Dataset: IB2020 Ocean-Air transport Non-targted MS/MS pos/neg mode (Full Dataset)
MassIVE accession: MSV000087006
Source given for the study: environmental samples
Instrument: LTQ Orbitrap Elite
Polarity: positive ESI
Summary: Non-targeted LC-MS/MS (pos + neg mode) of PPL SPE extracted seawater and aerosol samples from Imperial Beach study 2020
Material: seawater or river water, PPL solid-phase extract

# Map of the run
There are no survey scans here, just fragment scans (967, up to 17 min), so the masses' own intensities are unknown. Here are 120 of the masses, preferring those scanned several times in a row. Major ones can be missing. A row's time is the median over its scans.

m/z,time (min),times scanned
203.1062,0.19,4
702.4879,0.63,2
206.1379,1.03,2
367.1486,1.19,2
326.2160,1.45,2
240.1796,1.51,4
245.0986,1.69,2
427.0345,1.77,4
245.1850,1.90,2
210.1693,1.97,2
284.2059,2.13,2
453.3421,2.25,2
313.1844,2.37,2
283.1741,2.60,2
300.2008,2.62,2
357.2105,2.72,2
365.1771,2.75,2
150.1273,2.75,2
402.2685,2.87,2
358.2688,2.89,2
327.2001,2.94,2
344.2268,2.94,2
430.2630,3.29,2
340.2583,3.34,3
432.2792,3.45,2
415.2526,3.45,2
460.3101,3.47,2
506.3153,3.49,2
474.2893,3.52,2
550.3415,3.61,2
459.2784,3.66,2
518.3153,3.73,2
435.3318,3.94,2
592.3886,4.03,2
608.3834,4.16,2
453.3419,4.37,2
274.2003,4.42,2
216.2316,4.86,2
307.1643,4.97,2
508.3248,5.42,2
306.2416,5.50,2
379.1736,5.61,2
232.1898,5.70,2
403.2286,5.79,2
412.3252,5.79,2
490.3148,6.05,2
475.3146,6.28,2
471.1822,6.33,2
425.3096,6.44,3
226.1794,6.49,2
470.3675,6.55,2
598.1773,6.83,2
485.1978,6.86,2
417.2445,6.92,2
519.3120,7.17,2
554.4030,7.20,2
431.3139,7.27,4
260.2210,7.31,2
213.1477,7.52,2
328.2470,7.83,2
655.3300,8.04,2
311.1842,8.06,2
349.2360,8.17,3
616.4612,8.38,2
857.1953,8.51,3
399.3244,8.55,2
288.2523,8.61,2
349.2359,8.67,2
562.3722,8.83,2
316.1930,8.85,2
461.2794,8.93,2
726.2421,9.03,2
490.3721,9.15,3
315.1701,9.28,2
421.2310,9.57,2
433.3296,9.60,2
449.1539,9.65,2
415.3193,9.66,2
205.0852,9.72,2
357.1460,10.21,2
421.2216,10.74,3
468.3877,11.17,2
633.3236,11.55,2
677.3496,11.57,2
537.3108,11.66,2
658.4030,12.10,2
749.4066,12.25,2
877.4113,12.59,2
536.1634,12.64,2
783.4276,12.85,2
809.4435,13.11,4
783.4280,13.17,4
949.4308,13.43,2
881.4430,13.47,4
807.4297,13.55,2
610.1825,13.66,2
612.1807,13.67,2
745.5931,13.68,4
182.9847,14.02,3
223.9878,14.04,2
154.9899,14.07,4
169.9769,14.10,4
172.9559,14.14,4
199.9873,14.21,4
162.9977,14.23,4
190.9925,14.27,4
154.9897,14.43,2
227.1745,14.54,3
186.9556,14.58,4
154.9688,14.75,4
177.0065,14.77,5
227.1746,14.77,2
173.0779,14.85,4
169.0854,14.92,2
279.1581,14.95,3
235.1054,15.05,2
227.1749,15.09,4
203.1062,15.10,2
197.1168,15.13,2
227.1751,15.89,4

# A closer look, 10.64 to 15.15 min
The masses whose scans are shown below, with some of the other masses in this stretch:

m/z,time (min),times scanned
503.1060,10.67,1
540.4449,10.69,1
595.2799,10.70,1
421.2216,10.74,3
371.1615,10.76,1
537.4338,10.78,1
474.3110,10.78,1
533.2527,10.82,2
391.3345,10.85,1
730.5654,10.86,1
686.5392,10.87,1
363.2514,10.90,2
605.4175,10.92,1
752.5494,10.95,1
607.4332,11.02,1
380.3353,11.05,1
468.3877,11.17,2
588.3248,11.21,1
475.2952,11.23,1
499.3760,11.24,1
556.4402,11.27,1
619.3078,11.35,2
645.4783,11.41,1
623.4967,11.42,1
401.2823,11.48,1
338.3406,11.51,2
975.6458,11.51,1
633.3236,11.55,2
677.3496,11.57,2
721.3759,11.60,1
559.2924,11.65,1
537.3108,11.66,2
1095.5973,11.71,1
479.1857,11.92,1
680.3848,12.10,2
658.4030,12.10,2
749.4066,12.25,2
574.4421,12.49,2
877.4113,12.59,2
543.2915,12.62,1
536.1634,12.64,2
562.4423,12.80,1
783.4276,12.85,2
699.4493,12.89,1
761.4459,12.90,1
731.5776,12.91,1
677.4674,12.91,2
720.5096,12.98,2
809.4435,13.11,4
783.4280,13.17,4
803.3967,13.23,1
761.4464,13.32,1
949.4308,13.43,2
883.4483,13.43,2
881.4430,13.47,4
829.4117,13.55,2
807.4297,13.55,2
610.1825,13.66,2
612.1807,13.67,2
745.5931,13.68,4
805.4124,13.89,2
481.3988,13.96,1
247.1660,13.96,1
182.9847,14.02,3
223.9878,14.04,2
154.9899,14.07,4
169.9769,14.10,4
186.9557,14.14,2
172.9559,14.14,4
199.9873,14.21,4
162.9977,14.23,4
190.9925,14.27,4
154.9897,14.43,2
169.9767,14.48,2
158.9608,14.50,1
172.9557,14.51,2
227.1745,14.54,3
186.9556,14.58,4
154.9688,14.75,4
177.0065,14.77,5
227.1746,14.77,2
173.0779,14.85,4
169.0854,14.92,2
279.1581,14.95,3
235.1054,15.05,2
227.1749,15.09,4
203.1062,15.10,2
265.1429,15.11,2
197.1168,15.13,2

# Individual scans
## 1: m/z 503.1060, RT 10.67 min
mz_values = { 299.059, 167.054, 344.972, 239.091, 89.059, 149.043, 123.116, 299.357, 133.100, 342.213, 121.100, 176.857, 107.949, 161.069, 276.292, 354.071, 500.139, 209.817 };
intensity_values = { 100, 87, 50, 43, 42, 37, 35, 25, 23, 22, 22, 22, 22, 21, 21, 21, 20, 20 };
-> Reads as metal adduct ion. This scan alone may not settle the call.

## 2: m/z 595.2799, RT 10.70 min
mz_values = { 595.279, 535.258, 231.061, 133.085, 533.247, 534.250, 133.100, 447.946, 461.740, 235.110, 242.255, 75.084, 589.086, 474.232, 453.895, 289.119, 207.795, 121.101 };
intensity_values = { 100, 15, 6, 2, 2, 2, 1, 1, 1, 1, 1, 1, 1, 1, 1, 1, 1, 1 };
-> Neutral losses: C2H4O2 to 535.258. Fragments with one fitting formula: 133.100 C10H13+, 133.085 C6H13O3+.

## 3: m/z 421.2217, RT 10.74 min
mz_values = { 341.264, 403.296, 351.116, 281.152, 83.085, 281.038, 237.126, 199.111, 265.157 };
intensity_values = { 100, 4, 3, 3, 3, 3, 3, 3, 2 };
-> Likely formula C18H38O7S ([M+Na]+, ion C18H38NaO7S+). Class: Organic sulfuric acids and derivatives.
Peak formulas, by exact mass:
- 341.264 C18H38NaO4+ loss of SO3
Possible structures for C18H38O7S [M+Na]+ (probability):
- 2-[2-(2-dodecoxyethoxy)ethoxy]ethyl hydrogen sulfate, CCCCCCCCCCCCOCCOCCOCCOS(=O)(=O)O (0.28)
- other (0.72)

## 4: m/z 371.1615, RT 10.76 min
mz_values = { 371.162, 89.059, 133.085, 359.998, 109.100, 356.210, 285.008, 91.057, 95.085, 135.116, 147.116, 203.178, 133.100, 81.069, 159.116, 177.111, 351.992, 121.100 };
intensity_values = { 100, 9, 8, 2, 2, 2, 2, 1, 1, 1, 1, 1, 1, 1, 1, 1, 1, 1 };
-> Reads as siloxane background ion. This scan alone may not settle the call.

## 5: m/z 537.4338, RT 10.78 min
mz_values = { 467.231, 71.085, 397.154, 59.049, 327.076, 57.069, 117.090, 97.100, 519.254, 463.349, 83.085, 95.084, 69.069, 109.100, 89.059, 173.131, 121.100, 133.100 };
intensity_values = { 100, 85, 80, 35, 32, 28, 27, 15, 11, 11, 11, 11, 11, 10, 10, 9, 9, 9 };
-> Likely formula C29H60O8 ([M+H]+, ion C29H61O8+). Class: Organooxygen compounds. This scan alone may not settle the call.
Peak formulas, by exact mass:
- 173.131 C13H17+
- 133.100 C10H13+
- 121.100 C9H13+
- 117.090 C6H13O2+
- 109.100 C8H13+
- 97.100 C7H13+
- 95.084 C7H11+
- 83.085 C6H11+
- 71.085 C5H11+
- 69.069 C5H9+
- 59.049 C3H7O+
- 57.069 C4H9+
Possible structures for C29H60O8 [M+H]+ (probability):
- CCCCCCCCOCC(C)OCC(C)OCC(C)OCC(C)OCC(C)OCC(C)OCC(C)O (in silico) (0.10)
- other (0.90)

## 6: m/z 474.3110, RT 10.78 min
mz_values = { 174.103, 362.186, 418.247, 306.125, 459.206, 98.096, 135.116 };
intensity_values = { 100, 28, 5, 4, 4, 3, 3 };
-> Best ion formula, uncertain: C28H45NO3P+. Class: Benzene and substituted derivatives. This scan alone may not settle the call.
Peak formulas, by exact mass:
- 418.247 C24H37NO3P+ loss of C4H8
- 362.186 C20H29NO3P+
Possible structures for C28H44NO3P [M+H]+ (probability):
- CC(C)(C)c1ccc(OP(N)(=O)Oc2ccc(C(C)(C)C)cc2C(C)(C)C)c(C(C)(C)C)c1 (in silico) (0.11)
- other (0.89)

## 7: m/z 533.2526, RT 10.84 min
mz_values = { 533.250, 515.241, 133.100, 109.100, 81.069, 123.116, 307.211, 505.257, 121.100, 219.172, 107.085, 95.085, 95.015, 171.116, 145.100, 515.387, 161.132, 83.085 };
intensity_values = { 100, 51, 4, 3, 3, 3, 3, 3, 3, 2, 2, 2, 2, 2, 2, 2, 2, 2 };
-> Likely formula C33H32N4O3 ([M+H]+, ion C33H33N4O3+). Class: Tetrapyrroles and derivatives. This scan alone may not settle the call.
Peak formulas, by exact mass:
- 533.250 precursor
- 515.241 C33H31N4O2+ loss of H2O
- 505.257 C32H33N4O2+ loss of CO
- 219.172 C15H23O+
- 171.116 C13H15+
- 133.100 C10H13+
- 123.116 C9H15+
- 121.100 C9H13+
- 109.100 C8H13+
- 107.085 C8H11+
- 95.085 C7H11+
- 81.069 C6H9+

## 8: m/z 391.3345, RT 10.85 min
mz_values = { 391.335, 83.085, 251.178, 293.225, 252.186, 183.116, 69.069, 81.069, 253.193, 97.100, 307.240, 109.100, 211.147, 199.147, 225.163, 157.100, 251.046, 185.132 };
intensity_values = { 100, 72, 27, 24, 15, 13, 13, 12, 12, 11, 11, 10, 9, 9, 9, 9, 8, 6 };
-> The ion is C29H43+. Class: Steroids and steroid derivatives.
Peak formulas, by exact mass:
- 391.335 precursor
- 307.240 C23H31+ loss of C6H12
- 293.225 C22H29+ loss of C7H14
- 253.193 C19H25+
- 252.186 C19H24+•
- 251.178 C19H23+
- 225.163 C17H21+
- 211.147 C16H19+
- 199.147 C15H19+
- 185.132 C14H17+
- 183.116 C14H15+
- 157.100 C12H13+
- 109.100 C8H13+
- 97.100 C7H13+
- 83.085 C6H11+
- 81.069 C6H9+
- 69.069 C5H9+
Possible structures for C29H46O2 [M+H-2H2O]+ (probability):
- CCC(C=CC(C)C1CC=C2C3=C(CCC21C)C1(C)CCC(O)CC1(O)CC3)C(C)C (0.10)
- other (0.90)

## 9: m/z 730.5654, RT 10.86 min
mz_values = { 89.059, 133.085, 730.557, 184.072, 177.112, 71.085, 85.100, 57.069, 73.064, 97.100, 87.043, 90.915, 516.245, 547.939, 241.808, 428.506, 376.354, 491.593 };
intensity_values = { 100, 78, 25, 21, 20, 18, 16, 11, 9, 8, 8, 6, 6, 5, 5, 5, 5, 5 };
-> Tentatively CCCCCCCCCCCCCCCOCCOCCOCCOCCOCCOCCOCCOCCOCCOCCOCCO or a related isomer (C37H76O12, [M+NH4]+). Class: Organooxygen compounds.
Peak formulas, by exact mass:
- 730.557 precursor
- 177.112 C8H17O4+
- 133.085 C6H13O3+
- 97.100 C7H13+
- 89.059 C4H9O2+
- 87.043 C4H7O2+
- 85.100 C6H13+
- 73.064 C4H9O+
- 71.085 C5H11+
- 57.069 C4H9+

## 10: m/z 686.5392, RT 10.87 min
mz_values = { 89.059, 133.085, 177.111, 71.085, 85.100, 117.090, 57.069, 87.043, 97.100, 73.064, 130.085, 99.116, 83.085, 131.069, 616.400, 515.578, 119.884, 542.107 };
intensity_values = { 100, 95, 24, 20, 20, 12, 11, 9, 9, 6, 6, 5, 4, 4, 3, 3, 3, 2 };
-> Tentatively CCCCCCCCCCCCCCCOCCOCCOCCOCCOCCOCCOCCOCCOCCOCCO or a related isomer (C35H72O11, [M+NH4]+). Class: Organooxygen compounds.
Peak formulas, by exact mass:
- 177.111 C8H17O4+
- 133.085 C6H13O3+
- 117.090 C6H13O2+
- 99.116 C7H15+
- 97.100 C7H13+
- 89.059 C4H9O2+
- 87.043 C4H7O2+
- 85.100 C6H13+
- 83.085 C6H11+
- 73.064 C4H9O+
- 71.085 C5H11+
- 57.069 C4H9+
Possible structures for C35H72O11 [M+NH4]+ (probability):
- CCCCCCCCCCCCCCCOCCOCCOCCOCCOCCOCCOCCOCCOCCOCCO (0.40)
- other (0.60)

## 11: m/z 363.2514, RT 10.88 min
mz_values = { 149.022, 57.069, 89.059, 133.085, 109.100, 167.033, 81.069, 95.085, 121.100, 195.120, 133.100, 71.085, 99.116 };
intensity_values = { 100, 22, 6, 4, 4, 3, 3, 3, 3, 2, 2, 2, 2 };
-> Likely formula C22H34O4 ([M+H]+, ion C22H35O4+). Class: Benzene and substituted derivatives.
Peak formulas, by exact mass:
- 149.022 C8H5O3+
- 57.069 C4H9+
Possible structures for C22H34O4 [M+H]+ (probability):
- Diisoheptyl phthalate, CC(C)CCCCOC(=O)c1ccccc1C(=O)OCCCCC(C)C (0.20)
- Diheptyl phthalate, CCCCCCCOC(=O)c1ccccc1C(=O)OCCCCCCC (0.20)
- bis(2,4-dimethylpentan-3-yl) benzene-1,2-dicarboxylate, CC(C)C(OC(=O)c1ccccc1C(=O)OC(C(C)C)C(C)C)C(C)C (0.05)
- other (0.55)

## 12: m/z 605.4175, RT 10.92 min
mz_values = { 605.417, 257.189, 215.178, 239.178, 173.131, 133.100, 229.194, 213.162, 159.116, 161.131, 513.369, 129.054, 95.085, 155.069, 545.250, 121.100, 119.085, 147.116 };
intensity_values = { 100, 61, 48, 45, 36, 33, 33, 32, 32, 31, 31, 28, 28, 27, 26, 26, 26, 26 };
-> Formula candidates: C39H57O5+ 0.90; C31H61N2O7S+ 0.10. The first would be C39H56O5 as [M+H]+. Assuming C39H57O5+: fragments: 513.369 C36H49O2+, 257.189 C18H25O+, 239.178 C18H23+, 229.194 C17H25+, 215.178 C16H23+, 213.162 C16H21+, 173.131 C13H17+, 161.131 C12H17+, 159.116 C12H15+, 155.069 C8H11O3+, 147.116 C11H15+, 133.100 C10H13+, 129.054 C6H9O3+, 121.100 C9H13+, 119.085 C9H11+, 95.085 C7H11+.

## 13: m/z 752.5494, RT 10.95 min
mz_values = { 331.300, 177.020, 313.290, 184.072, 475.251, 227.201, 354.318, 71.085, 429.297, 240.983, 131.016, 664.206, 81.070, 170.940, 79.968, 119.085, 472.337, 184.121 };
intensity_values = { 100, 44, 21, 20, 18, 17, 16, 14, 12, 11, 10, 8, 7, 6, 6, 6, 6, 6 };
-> Fragments with one fitting formula: 119.085 C9H11+, 81.070 C6H9+, 71.085 C5H11+.

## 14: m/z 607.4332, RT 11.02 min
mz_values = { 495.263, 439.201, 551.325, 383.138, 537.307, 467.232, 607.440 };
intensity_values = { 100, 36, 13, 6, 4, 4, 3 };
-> Best ion formula, uncertain: C39H59O5+. This scan alone may not settle the call. Some main peaks are unassigned, so the spectrum may be mixed.

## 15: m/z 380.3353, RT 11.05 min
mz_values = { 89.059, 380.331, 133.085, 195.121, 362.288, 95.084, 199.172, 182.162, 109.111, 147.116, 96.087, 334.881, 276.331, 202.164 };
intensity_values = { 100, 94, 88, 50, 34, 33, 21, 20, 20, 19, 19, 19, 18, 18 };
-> [M+NH4]+ of C20H42O5; probably 3,6,9,12-Tetraoxatetracosan-1-ol, CCCCCCCCCCCCOCCOCCOCCOCCO or a near isomer. This scan alone may not settle the call.
Peak formulas, by exact mass:
- 380.331 precursor
- 195.121 C8H19O5+
- 147.116 C11H15+
- 95.084 C7H11+

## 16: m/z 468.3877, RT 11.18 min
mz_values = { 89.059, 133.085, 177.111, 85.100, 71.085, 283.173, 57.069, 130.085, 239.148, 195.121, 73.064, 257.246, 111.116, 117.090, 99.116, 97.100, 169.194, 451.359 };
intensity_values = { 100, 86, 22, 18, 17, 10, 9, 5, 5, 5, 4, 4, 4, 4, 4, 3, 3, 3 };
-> Tentatively Hexaethylene glycol monododecyl ether, CCCCCCCCCCCCOCCOCCOCCOCCOCCOCCO or a related isomer (C24H50O7, [M+NH4]+). Class: Organooxygen compounds.
Peak formulas, by exact mass:
- 283.173 C12H27O7+
- 239.148 C10H23O6+
- 195.121 C8H19O5+
- 85.100 C6H13+
- 73.064 C4H9O+
- 71.085 C5H11+
- 57.069 C4H9+

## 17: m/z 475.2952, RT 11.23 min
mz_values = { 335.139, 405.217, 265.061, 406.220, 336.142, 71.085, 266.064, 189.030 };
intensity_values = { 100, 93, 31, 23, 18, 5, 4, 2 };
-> Best ion formula, uncertain: C28H44O4P+. Class: Organic phosphoric acids and derivatives.
Peak formulas, by exact mass:
- 405.217 C23H34O4P+ loss of C5H10
- 335.139 C18H24O4P+
- 265.061 C13H14O4P+
- 71.085 C5H11+

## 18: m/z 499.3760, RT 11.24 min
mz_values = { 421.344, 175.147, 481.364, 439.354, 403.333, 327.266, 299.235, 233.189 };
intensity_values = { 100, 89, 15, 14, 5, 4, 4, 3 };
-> The ion is C32H51O4+.
Peak formulas, by exact mass:
- 481.364 C32H49O3+ loss of H2O
- 439.354 C30H47O2+ loss of C2H4O2
- 421.344 C30H45O+ loss of C2H6O3
- 403.333 C30H43+
- 327.266 C23H35O+
- 175.147 C13H19+

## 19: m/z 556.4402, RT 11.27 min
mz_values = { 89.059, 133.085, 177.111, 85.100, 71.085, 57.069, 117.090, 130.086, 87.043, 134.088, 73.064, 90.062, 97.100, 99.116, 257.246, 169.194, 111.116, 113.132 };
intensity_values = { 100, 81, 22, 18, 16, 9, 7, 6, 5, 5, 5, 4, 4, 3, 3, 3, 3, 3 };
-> Tentatively Octaethylene glycol monododecyl ether, CCCCCCCCCCCCOCCOCCOCCOCCOCCOCCOCCOCCO or a related isomer (C28H58O9, [M+NH4]+). Class: Organooxygen compounds.
Peak formulas, by exact mass:
- 177.111 C8H17O4+
- 133.085 C6H13O3+
- 117.090 C6H13O2+
- 89.059 C4H9O2+
- 87.043 C4H7O2+
- 85.100 C6H13+
- 73.064 C4H9O+
- 71.085 C5H11+
- 57.069 C4H9+

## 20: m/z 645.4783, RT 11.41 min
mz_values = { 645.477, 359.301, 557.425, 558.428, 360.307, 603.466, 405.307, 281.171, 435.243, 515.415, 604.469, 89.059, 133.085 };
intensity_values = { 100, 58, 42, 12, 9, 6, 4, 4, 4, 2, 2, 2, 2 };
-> Likely formula C36H66N2O6 ([M+Na]+, ion C36H66N2NaO6+).
Peak formulas, by exact mass:
- 645.477 precursor
- 603.466 C34H64N2NaO5+ loss of C2H2O
- 557.425 C32H58N2NaO4+ loss of C4H8O2
- 435.243 C21H36N2NaO6+
- 405.307 C22H42N2NaO3+
- 359.301 C21H40N2NaO+
- 281.171 C14H26NaO4+

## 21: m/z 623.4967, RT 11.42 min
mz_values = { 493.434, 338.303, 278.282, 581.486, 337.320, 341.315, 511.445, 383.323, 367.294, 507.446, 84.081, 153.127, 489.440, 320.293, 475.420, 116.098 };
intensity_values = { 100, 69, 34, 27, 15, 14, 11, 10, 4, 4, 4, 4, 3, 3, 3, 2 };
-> Appears at about the same time as scan 20, and the two masses fit one molecule, C36H66N2O6, as [M+Na]+ there and [M+H]+ here. So this ion is probably C36H67N2O6+.
Peak formulas, by exact mass:
- 581.486 C34H65N2O5+ loss of C2H2O
- 511.445 C30H59N2O4+
- 493.434 C30H57N2O3+
- 341.315 C20H41N2O2+
- 338.303 C21H40NO2+
- 337.320 C21H41N2O+
- 278.282 C19H36N+

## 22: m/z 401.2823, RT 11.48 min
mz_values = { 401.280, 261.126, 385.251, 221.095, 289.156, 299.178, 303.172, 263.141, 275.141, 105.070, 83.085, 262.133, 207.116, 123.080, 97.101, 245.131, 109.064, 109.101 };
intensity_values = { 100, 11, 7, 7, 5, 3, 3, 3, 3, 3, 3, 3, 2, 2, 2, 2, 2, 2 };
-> Precursor ion composition C29H37O+; no structure assigned.
Peak formulas, by exact mass:
- 401.280 precursor
- 385.251 C28H33O+ loss of CH4
- 303.172 C22H23O+ loss of C7H14
- 299.178 C23H23+
- 289.156 C21H21O+
- 275.141 C20H19O+
- 263.141 C19H19O+
- 262.133 C19H18O+•
- 261.126 C19H17O+
- 245.131 C19H17+
- 221.095 C16H13O+
- 207.116 C16H15+
- 123.080 C8H11O+
- 109.101 C8H13+
- 109.064 C7H9O+
- 105.070 C8H9+
- 97.101 C7H13+
- 83.085 C6H11+

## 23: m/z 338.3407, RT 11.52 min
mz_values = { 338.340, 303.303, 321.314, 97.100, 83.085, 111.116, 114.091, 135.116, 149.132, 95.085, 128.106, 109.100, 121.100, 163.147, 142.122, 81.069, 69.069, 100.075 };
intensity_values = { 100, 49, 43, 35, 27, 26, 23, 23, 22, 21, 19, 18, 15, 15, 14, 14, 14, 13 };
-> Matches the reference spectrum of FA 22:1 amide: C22H43NO, ion [M+H]+. Belongs to fatty acid amide.
Peak formulas, by exact mass:
- 338.340 precursor
- 321.314 C22H41O+ loss of NH3
- 303.303 C22H39+ loss of H2O + NH3
- 163.147 C12H19+
- 149.132 C11H17+
- 142.122 C8H16NO+
- 135.116 C10H15+
- 128.106 C7H14NO+
- 121.100 C9H13+
- 114.091 C6H12NO+
- 111.116 C8H15+
- 109.100 C8H13+
- 100.075 C5H10NO+
- 97.100 C7H13+
- 95.085 C7H11+
- 83.085 C6H11+
- 81.069 C6H9+
- 69.069 C5H9+

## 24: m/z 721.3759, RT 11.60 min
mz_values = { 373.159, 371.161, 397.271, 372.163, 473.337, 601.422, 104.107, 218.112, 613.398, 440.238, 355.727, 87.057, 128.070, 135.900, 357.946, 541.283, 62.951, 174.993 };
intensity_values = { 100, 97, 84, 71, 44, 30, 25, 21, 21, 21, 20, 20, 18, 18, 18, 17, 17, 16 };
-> Neutral losses: C12H20O10 to 397.271. Fragments with one fitting formula: 104.107 C5H14NO+. Commonly read as 104.107 (choline), though other structures fit.

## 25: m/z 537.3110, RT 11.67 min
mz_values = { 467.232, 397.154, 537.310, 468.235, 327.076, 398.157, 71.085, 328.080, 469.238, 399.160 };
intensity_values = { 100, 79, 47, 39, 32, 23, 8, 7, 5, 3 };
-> Tentatively tris[4-(2-methylbutan-2-yl)phenyl] phosphate, CCC(C)(C)c1ccc(OP(=O)(Oc2ccc(C(C)(C)CC)cc2)Oc2ccc(C(C)(C)CC)cc2)cc1 or a related isomer (C33H45O4P, [M+H]+).
Peak formulas, by exact mass:
- 537.310 precursor
- 467.232 C28H36O4P+ loss of C5H10
- 397.154 C23H26O4P+
- 327.076 C18H16O4P+
- 71.085 C5H11+
Possible structures for C33H45O4P [M+H]+ (probability):
- tris[4-(2-methylbutan-2-yl)phenyl] phosphate, CCC(C)(C)c1ccc(OP(=O)(Oc2ccc(C(C)(C)CC)cc2)Oc2ccc(C(C)(C)CC)cc2)cc1 (0.42)
- tris[2-(2-methylbutan-2-yl)phenyl] phosphate, CCC(C)(C)c1ccccc1OP(=O)(Oc1ccccc1C(C)(C)CC)Oc1ccccc1C(C)(C)CC (0.10)
- other (0.48)

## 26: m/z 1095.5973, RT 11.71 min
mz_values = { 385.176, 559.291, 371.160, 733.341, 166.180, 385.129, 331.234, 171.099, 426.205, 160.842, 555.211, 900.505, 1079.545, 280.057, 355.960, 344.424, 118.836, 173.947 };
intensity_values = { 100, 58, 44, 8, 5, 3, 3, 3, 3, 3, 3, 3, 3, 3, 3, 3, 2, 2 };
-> Elutes with scan 25, and the two masses fit one molecule, C33H45O4P, as [M+H]+ there and [2M+Na]+ here. So this ion is probably C66H90NaO8P2+.

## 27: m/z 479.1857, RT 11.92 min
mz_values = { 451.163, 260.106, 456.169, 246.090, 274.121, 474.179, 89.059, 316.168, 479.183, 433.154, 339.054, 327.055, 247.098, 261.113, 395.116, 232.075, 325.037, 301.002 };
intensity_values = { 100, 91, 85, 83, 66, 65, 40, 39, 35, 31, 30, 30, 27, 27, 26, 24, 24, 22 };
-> Fragments with one fitting formula: 89.059 C4H9O2+. Commonly read as 89.059 (polyethylene glycol unit), though other structures fit.

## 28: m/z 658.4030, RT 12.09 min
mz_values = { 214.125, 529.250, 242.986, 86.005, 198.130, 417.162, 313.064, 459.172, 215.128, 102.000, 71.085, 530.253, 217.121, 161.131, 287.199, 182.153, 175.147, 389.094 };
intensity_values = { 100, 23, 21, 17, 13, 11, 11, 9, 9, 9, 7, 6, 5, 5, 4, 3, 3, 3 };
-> Fragments with one fitting formula: 161.131 C12H17+, 71.085 C5H11+.

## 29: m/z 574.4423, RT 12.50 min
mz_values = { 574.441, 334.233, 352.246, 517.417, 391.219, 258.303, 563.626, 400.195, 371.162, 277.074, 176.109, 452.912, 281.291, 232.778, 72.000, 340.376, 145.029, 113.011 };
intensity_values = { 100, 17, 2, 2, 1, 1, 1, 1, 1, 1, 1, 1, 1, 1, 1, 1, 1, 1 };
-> Best ion formula, uncertain: C33H61NNaO5+. This scan alone may not settle the call.
Peak formulas, by exact mass:
- 574.441 precursor
- 352.246 C20H34NO4+
- 334.233 C18H33NNaO3+

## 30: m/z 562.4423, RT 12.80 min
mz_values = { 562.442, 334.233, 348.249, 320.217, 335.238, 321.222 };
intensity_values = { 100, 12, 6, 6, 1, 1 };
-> Likely formula C32H61NO5 ([M+Na]+, ion C32H61NNaO5+). Class: Carboxylic acids and derivatives.
Peak formulas, by exact mass:
- 562.442 precursor
- 348.249 C19H35NNaO3+
- 334.233 C18H33NNaO3+
- 320.217 C17H31NNaO3+
Possible structures for C32H61NO5 [M+Na]+ (probability):
- 2-(8-tetradecanoyloxyhexadecanoylamino)acetic acid, CCCCCCCCCCCCCC(=O)OC(CCCCCCCC)CCCCCCC(=O)NCC(=O)O (0.14)
- CC(C)CCCCCCCCCCC(=O)OC(CCCCCCCCCCC(C)C)CC(=O)NCC(=O)O (0.07)
- CCCCCCCCCCCCCC(=O)OC(CCCCCCCCCCCCC)CC(=O)NCC(=O)O (in silico) (0.06)
- other (0.73)

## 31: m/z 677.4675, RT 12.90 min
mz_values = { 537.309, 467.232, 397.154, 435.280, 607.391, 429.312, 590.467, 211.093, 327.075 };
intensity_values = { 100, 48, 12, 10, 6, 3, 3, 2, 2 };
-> Best ion formula, uncertain: C43H66O4P+.
Peak formulas, by exact mass:
- 537.309 C33H46O4P+
- 467.232 C28H36O4P+
- 397.154 C23H26O4P+
Possible structures for C43H65O4P [M+H]+ (probability):
- CCC(C)(C)c1ccc(OP(=O)(Oc2ccc(C(C)(C)CC)cc2C(C)(C)CC)Oc2ccc(C(C)(C)CC)cc2C(C)(C)CC)cc1 (in silico) (0.17)
- other (0.83)

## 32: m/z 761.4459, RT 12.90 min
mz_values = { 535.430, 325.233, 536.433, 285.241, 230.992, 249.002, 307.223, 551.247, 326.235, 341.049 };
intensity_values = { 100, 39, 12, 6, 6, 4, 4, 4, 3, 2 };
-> Tentatively the lipid SQDG 28:0 (C37H70O12S, [M+Na]+).
Peak formulas, by exact mass:
- 535.430 C31H60NaO5+
- 325.233 C17H34NaO4+
- 307.223 C17H32NaO3+
- 285.241 C17H33O3+
- 230.992 C6H8NaO6S+

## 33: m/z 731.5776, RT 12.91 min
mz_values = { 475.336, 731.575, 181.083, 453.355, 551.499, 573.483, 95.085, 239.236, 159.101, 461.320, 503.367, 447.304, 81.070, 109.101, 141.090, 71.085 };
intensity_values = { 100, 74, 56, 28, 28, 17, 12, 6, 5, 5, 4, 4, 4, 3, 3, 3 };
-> Best ion formula, uncertain: C43H80NaO7+.
Peak formulas, by exact mass:
- 731.575 precursor
- 551.499 C35H67O4+
- 503.367 C29H52NaO5+
- 475.336 C27H48NaO5+
- 461.320 C26H46NaO5+
- 453.355 C27H49O5+
- 239.236 C16H31O+
- 181.083 C8H14NaO3+
- 159.101 C8H15O3+
- 95.085 C7H11+

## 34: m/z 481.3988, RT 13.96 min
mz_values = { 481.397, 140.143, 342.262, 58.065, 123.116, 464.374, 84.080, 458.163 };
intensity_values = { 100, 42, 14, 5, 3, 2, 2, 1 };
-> Likely formula C28H52N2O4 ([M+H]+, ion C28H53N2O4+). Class: Fatty Acyls.
Peak formulas, by exact mass:
- 481.397 precursor
- 342.262 C19H36NO4+
- 140.143 C9H18N+
- 123.116 C9H15+
- 84.080 C5H10N+
- 58.065 C3H8N+

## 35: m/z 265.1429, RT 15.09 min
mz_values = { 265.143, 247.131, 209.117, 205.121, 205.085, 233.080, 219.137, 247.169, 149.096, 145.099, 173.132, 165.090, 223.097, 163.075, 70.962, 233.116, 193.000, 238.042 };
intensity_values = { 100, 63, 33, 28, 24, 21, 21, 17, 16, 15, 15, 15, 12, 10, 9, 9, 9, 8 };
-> The ion is C15H21O4+.
Peak formulas, by exact mass:
- 265.143 precursor
- 247.131 C15H19O3+ loss of H2O
- 233.116 C14H17O3+ loss of CH4O
- 219.137 C14H19O2+ loss of CH2O2
- 209.117 C12H17O3+ loss of C3H4O
- 205.121 C13H17O2+ loss of C2H4O2
- 205.085 C12H13O3+ loss of C3H8O
- 173.132 C13H17+ loss of C2H4O4
- 165.090 C10H13O2+
- 163.075 C10H11O2+
- 149.096 C10H13O+
- 145.099 C11H13+

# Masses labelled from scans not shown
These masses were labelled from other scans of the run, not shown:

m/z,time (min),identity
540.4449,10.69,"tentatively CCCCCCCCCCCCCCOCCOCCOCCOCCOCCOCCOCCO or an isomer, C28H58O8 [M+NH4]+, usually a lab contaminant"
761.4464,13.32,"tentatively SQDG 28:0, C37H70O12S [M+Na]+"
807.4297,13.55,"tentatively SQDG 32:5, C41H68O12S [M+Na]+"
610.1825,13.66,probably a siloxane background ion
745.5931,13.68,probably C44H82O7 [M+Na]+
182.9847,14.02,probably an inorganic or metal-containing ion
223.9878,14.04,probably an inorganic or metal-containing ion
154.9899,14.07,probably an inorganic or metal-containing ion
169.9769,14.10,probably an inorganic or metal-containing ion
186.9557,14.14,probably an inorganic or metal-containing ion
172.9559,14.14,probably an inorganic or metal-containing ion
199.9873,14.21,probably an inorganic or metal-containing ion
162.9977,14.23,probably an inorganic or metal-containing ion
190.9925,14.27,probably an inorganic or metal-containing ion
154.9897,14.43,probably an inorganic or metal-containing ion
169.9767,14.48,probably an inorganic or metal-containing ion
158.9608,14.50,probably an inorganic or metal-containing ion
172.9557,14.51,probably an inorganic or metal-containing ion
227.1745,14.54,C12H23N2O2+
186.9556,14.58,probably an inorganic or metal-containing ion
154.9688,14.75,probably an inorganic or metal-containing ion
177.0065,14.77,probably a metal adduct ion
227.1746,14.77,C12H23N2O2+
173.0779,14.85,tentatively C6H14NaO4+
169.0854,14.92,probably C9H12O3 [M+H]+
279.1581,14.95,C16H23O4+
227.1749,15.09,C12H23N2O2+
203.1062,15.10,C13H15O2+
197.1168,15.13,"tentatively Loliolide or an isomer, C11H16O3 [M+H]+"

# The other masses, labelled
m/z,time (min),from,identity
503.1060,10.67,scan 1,probably a metal adduct ion
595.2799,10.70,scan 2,unknown
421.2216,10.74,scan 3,probably C18H38O7S [M+Na]+
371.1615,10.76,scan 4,probably a siloxane background ion
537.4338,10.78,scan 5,probably C29H60O8 [M+H]+
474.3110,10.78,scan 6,tentatively C28H45NO3P+
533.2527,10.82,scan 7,probably C33H32N4O3 [M+H]+
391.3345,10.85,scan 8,C29H43+
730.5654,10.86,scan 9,"tentatively CCCCCCCCCCCCCCCOCCOCCOCCOCCOCCOCCOCCOCCOCCOCCOCCO or an isomer, C37H76O12 [M+NH4]+, usually a lab contaminant"
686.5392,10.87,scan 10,"tentatively CCCCCCCCCCCCCCCOCCOCCOCCOCCOCCOCCOCCOCCOCCOCCO or an isomer, C35H72O11 [M+NH4]+, usually a lab contaminant"
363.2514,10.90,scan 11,probably C22H34O4 [M+H]+
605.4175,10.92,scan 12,unknown
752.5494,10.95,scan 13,unknown
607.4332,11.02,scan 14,tentatively C39H59O5+ (the spectrum may be mixed)
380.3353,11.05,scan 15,"likely 3,6,9,12-Tetraoxatetracosan-1-ol or an isomer, C20H42O5 [M+NH4]+, usually a lab contaminant"
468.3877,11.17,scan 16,"tentatively Hexaethylene glycol monododecyl ether or an isomer, C24H50O7 [M+NH4]+, usually a lab contaminant"
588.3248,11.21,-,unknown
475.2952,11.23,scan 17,tentatively C28H44O4P+
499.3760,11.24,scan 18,C32H51O4+
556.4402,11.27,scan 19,"tentatively Octaethylene glycol monododecyl ether or an isomer, C28H58O9 [M+NH4]+, usually a lab contaminant"
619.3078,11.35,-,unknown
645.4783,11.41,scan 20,probably C36H66N2O6 [M+Na]+
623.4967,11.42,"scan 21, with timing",probably [M+H]+ of the molecule that gives 645.4783 (C36H66N2O6)
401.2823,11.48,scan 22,C29H37O+
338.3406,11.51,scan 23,"putatively FA 22:1 amide, C22H43NO [M+H]+, usually a lab contaminant"
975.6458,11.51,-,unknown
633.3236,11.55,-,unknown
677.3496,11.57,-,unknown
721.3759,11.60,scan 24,unknown
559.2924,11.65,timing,"probably [M+Na]+ of the molecule that gives 537.3108 (tentatively tris[4-(2-methylbutan-2-yl)phenyl] phosphate or an isomer), usually a lab contaminant"
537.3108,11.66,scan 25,"tentatively tris[4-(2-methylbutan-2-yl)phenyl] phosphate or an isomer, C33H45O4P [M+H]+, usually a lab contaminant"
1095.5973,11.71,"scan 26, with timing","probably [2M+Na]+ of the molecule that gives 537.3108 (tentatively tris[4-(2-methylbutan-2-yl)phenyl] phosphate or an isomer), usually a lab contaminant"
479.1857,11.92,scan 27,unknown
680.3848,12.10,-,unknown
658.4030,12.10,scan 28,unknown
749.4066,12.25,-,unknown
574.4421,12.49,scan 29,tentatively C33H61NNaO5+
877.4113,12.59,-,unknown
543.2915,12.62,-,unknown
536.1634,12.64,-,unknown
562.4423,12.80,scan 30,probably C32H61NO5 [M+Na]+
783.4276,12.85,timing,probably [M+2Na-H]+ of the molecule that gives 761.4459 (tentatively SQDG 28:0)
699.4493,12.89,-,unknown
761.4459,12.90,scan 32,"tentatively SQDG 28:0, C37H70O12S [M+Na]+"
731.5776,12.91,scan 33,tentatively C43H80NaO7+
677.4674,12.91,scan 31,tentatively C43H66O4P+
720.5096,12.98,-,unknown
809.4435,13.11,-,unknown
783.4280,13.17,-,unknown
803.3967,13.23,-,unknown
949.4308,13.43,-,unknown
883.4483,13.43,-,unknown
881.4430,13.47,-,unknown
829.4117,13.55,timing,probably [M+2Na-H]+ of the molecule that gives 807.4297 (tentatively SQDG 32:5)
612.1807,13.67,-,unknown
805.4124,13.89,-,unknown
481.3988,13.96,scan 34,probably C28H52N2O4 [M+H]+
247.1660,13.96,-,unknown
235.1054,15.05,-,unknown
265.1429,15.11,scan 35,C15H21O4+

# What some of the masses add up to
- At 11.41 min, 2 masses probably come from one molecule, C36H66N2O6: 645.4783 [M+Na]+ and 623.4967 [M+H]+.
- At 11.66 min, 3 masses probably come from one molecule, tentatively tris[4-(2-methylbutan-2-yl)phenyl] phosphate or an isomer (C33H45O4P), usually a lab contaminant: 537.3108 [M+H]+, 559.2924 [M+Na]+ and 1095.5973 [2M+Na]+.
- At 12.90 min, 2 masses probably come from one molecule, tentatively SQDG 28:0 (C37H70O12S): 761.4459 [M+Na]+ and 783.4276 [M+2Na-H]+.
- At 13.55 min, 2 masses probably come from one molecule, tentatively SQDG 32:5 (C41H68O12S): 807.4297 [M+Na]+ and 829.4117 [M+2Na-H]+.